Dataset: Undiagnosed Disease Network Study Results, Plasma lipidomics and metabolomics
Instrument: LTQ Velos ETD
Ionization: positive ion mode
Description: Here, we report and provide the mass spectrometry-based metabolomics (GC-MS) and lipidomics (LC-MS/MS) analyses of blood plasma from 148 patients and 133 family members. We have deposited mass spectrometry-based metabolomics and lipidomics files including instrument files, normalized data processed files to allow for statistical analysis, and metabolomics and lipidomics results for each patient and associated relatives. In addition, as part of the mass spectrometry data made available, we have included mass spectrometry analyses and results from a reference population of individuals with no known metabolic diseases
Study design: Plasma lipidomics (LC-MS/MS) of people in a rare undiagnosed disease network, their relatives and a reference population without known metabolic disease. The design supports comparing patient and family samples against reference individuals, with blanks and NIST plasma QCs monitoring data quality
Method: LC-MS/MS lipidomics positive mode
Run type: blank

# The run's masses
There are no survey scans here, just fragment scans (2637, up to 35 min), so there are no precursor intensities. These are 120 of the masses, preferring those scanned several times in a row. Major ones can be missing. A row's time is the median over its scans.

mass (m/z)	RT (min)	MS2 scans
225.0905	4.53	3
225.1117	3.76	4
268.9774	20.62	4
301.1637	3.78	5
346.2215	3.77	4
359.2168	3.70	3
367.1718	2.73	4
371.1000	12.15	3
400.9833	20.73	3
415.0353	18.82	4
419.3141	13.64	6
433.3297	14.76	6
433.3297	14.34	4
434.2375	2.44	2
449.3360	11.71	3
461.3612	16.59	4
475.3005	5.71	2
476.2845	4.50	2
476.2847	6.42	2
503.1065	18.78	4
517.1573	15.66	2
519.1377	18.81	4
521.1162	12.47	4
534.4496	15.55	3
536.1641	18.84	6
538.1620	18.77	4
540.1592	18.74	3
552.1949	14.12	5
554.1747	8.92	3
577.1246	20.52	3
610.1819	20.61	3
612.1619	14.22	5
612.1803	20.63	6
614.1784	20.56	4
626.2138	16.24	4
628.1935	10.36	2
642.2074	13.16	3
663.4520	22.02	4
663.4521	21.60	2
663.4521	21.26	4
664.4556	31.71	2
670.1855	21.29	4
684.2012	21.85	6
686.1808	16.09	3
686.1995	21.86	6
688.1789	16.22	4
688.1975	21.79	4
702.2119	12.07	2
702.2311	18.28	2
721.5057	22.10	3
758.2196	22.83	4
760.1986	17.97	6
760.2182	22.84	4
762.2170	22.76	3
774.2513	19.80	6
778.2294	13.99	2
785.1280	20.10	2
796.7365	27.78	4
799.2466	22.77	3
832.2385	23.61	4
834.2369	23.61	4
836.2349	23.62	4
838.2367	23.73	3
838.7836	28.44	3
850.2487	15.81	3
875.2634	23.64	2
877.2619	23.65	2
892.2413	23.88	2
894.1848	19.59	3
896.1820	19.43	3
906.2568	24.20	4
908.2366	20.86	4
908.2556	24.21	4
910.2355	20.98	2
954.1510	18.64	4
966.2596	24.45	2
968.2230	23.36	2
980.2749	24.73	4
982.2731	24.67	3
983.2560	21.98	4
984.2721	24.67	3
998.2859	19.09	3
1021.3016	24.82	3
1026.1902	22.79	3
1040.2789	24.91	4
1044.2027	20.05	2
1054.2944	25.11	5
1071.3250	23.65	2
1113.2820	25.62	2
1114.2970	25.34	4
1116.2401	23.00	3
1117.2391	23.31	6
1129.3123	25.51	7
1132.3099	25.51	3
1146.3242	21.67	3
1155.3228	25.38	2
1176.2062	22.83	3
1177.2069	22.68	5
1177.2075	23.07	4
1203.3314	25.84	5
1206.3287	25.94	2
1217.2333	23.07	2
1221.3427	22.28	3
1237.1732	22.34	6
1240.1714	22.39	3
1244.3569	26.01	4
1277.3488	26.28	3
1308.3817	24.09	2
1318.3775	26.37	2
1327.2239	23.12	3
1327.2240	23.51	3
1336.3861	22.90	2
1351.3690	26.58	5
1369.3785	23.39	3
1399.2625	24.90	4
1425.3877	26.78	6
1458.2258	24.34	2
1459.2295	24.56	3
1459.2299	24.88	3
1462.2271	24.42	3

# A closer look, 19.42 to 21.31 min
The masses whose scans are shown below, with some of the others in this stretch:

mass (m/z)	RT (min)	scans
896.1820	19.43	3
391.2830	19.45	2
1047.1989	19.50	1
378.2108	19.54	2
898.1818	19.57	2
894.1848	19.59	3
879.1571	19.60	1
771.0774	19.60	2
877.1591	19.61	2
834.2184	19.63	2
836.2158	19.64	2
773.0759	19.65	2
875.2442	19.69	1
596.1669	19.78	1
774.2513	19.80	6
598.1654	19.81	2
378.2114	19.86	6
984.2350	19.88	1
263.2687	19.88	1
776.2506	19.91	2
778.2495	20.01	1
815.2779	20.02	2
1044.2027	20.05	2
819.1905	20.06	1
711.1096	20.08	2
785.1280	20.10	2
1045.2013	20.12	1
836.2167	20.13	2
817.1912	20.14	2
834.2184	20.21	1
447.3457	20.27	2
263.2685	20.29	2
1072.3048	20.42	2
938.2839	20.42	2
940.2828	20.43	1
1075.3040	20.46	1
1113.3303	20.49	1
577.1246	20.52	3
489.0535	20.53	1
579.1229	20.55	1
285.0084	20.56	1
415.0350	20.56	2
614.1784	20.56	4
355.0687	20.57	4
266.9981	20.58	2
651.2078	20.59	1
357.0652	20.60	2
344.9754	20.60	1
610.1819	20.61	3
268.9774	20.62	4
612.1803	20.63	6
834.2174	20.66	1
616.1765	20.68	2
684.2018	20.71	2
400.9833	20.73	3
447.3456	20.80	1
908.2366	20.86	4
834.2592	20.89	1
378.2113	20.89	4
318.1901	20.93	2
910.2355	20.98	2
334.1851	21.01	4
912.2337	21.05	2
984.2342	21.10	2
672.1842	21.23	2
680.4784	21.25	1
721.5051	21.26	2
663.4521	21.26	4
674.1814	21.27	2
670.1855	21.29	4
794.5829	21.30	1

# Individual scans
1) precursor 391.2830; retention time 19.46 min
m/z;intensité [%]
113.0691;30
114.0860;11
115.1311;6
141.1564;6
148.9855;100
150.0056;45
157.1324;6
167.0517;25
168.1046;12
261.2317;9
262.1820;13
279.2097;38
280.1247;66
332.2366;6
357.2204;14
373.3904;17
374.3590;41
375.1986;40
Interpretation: Tentative composition C24H39O4+. Much of the strong signal is not assigned to this ion.

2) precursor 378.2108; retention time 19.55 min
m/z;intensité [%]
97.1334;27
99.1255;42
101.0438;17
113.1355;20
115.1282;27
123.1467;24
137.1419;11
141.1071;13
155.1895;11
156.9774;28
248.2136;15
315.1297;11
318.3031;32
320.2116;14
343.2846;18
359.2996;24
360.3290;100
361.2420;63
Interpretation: Tentative composition C17H32NO8+. This scan alone may not settle the call. Much of the strong signal is not assigned to this ion.

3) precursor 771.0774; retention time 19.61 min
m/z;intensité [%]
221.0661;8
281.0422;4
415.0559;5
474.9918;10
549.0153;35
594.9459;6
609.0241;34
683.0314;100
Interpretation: Likely siloxane background ion. This scan alone may not settle the call.

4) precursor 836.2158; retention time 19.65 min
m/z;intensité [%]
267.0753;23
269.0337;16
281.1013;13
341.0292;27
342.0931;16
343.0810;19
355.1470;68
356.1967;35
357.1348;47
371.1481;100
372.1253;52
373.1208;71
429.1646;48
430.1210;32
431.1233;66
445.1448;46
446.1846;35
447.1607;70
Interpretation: Likely siloxane background ion. This scan alone may not settle the call.

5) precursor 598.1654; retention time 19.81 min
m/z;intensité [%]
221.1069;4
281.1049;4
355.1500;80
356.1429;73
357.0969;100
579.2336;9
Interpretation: Tentative formulas, best first: C28H28N3O12+ 0.28.

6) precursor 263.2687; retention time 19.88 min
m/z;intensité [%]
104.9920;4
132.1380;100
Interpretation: Tentative composition C14H35N2O2+.

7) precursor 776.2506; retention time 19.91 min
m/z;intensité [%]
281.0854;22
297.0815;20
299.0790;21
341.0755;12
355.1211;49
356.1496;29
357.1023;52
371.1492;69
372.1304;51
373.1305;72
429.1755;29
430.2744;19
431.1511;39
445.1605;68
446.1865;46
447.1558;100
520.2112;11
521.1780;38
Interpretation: Likely siloxane background ion. This scan alone may not settle the call.

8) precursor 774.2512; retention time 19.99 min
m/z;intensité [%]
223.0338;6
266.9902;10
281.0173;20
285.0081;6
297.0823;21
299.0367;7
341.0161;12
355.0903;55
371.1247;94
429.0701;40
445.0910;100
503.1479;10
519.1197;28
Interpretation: Likely siloxane background ion. This scan alone may not settle the call.

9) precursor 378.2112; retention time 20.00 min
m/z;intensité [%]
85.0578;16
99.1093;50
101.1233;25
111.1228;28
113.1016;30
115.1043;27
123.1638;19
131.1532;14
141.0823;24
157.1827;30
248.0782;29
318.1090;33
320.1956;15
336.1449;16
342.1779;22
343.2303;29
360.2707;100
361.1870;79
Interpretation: Tentative composition C17H32NO8+. This scan alone may not settle the call. Much of the strong signal is not assigned to this ion.

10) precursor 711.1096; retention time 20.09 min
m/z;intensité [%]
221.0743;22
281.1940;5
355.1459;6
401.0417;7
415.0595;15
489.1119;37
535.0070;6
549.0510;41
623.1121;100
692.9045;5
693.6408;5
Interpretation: Likely siloxane background ion. This scan alone may not settle the call.

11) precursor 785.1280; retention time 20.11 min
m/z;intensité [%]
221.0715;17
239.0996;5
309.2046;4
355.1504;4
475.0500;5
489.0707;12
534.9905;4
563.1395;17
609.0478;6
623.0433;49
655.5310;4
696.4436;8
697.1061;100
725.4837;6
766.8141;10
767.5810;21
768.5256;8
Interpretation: Likely siloxane background ion. This scan alone may not settle the call.

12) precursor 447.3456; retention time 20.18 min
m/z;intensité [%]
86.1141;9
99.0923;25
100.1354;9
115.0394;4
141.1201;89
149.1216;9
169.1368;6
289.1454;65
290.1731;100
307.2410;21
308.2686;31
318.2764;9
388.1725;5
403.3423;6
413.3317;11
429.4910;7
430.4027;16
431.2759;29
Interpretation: Tentative composition C28H47O4+. This scan alone may not settle the call. Much of the strong signal is not assigned to this ion.

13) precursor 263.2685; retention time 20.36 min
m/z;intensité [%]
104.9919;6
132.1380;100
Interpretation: Tentative composition C14H35N2O2+.

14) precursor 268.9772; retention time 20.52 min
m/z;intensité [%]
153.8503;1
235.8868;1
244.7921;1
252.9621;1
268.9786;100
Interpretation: Likely inorganic or metal-containing ion.

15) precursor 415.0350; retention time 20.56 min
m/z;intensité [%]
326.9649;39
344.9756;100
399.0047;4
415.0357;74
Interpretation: Likely inorganic or metal-containing ion.

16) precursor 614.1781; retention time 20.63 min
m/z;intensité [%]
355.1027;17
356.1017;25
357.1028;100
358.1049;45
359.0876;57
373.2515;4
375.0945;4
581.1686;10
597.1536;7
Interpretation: Tentative formulas, best first: C29H32N3O10S+ 0.45.

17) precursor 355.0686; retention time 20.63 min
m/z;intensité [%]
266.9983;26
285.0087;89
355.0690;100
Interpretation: Likely siloxane background ion.

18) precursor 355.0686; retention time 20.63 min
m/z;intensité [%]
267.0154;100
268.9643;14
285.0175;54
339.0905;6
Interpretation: Likely siloxane background ion. This scan alone may not settle the call.

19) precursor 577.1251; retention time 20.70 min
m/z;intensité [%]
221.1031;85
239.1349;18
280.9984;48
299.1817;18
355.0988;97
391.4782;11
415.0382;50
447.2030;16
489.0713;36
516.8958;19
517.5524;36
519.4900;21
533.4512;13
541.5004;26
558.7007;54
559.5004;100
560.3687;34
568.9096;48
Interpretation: Likely siloxane background ion. This scan alone may not settle the call.

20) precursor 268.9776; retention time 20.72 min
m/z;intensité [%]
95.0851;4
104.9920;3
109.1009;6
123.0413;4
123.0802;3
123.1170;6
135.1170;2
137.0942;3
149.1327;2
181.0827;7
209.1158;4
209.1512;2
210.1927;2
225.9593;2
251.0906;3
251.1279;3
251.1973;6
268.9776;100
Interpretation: Unassigned.

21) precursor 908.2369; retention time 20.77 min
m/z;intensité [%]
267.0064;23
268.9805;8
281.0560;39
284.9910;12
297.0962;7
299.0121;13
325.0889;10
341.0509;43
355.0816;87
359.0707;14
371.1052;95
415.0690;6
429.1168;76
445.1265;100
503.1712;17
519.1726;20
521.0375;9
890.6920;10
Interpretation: Likely siloxane background ion. This scan alone may not settle the call.

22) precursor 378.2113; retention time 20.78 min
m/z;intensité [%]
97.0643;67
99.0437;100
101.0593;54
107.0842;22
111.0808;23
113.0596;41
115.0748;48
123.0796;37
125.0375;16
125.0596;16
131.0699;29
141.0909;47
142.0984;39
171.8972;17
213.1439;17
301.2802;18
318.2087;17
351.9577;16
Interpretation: Tentative composition C17H32NO8+. This scan alone may not settle the call.

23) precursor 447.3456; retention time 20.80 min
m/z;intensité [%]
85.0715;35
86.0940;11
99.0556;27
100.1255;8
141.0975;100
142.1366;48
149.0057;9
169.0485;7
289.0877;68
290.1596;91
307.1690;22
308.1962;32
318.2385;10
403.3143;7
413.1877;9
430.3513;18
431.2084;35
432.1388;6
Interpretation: Tentative composition C28H47O4+. This scan alone may not settle the call. Much of the strong signal is not assigned to this ion.

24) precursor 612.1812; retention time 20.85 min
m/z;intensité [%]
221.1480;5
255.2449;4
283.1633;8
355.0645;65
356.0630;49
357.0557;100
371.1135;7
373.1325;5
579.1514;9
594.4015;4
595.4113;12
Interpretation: Likely siloxane background ion. This scan alone may not settle the call.

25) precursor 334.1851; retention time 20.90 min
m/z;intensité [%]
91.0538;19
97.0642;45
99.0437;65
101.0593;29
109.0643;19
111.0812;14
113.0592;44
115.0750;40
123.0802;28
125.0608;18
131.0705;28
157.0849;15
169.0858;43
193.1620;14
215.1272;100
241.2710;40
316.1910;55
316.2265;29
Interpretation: Tentative composition C15H28NO7+. The call may need more than this one scan.

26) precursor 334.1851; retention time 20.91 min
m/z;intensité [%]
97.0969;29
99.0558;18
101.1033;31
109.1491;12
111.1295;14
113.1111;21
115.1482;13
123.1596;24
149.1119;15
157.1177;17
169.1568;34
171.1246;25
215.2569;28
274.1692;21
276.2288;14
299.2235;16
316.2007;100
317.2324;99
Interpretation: Fragments with one fitting formula: 115.1482 C8H19+.

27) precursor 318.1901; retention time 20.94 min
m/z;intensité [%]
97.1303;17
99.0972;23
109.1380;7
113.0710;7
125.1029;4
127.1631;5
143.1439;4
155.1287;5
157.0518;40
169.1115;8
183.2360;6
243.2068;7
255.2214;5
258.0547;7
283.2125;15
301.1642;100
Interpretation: Tentative composition C15H28NO6+.

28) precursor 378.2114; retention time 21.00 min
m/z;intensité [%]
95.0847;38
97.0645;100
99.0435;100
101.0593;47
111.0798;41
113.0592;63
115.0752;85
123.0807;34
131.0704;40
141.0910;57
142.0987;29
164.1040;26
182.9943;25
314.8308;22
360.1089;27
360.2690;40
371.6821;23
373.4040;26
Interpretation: Tentative composition C17H32NO8+. This scan alone may not settle the call.

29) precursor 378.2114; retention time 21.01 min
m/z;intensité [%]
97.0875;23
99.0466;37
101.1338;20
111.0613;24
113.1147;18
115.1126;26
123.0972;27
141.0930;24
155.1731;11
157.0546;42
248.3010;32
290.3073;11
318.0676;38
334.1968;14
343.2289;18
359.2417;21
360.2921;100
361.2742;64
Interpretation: Tentative composition C17H32NO8+. This scan alone may not settle the call. Much of the strong signal is not assigned to this ion.

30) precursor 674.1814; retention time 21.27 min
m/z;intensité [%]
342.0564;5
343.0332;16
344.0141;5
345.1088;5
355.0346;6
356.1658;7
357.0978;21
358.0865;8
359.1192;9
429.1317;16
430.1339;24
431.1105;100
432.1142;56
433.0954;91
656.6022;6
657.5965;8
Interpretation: Tentative formulas, best first: C30H32N3O15+ 0.31.

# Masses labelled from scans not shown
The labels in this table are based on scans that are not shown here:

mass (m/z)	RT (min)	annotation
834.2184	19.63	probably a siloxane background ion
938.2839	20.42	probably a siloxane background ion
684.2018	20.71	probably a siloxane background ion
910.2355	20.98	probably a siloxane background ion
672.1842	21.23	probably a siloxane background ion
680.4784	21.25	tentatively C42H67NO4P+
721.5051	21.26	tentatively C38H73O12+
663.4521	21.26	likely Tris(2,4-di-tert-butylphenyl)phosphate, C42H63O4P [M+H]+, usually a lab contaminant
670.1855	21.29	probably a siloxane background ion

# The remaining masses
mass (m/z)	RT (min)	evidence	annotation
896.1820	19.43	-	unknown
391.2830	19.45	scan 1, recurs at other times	tentatively C24H39O4+ (the spectrum may be mixed) (perhaps background, or a peak's tail)
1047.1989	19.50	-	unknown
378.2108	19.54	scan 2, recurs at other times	tentatively C17H32NO8+ (the spectrum may be mixed) (perhaps background, or a peak's tail)
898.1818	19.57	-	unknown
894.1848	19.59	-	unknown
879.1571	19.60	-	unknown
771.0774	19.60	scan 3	probably a siloxane background ion
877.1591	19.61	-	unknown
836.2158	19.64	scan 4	probably a siloxane background ion
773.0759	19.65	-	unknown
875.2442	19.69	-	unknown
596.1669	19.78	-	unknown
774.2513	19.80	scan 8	probably a siloxane background ion
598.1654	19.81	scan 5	unknown
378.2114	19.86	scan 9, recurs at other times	tentatively C17H32NO8+ (the spectrum may be mixed) (perhaps background, or a peak's tail)
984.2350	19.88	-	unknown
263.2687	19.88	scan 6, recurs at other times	tentatively C14H35N2O2+ (perhaps background, or a peak's tail)
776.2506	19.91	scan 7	probably a siloxane background ion
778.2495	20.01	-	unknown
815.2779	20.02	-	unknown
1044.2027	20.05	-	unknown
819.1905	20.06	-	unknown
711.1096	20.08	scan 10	probably a siloxane background ion
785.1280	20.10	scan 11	probably a siloxane background ion
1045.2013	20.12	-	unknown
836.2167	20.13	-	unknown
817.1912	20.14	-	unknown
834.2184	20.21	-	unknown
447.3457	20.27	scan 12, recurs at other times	tentatively C28H47O4+ (the spectrum may be mixed) (perhaps background, or a peak's tail)
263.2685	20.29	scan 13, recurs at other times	tentatively C14H35N2O2+ (perhaps background, or a peak's tail)
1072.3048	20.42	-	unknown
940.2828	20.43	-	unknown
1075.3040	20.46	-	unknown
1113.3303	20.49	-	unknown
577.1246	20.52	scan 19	probably a siloxane background ion
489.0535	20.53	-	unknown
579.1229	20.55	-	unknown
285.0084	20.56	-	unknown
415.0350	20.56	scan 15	probably an inorganic or metal-containing ion
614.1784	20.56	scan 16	unknown
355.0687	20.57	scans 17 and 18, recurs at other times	probably a siloxane background ion (perhaps background, or a peak's tail)
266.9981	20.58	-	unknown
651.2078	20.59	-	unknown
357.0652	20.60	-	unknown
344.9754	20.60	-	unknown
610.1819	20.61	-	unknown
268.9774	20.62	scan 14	probably an inorganic or metal-containing ion
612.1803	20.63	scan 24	probably a siloxane background ion
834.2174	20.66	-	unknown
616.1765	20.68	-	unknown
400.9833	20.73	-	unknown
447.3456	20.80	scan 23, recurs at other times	tentatively C28H47O4+ (the spectrum may be mixed) (perhaps background, or a peak's tail)
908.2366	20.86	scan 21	probably a siloxane background ion
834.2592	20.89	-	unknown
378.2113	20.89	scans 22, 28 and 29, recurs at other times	tentatively C17H32NO8+ (perhaps background, or a peak's tail)
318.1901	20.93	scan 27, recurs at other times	tentatively C15H28NO6+ (perhaps background, or a peak's tail)
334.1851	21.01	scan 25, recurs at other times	tentatively C15H28NO7+ (perhaps background, or a peak's tail)
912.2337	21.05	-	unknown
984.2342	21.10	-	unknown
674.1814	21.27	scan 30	unknown
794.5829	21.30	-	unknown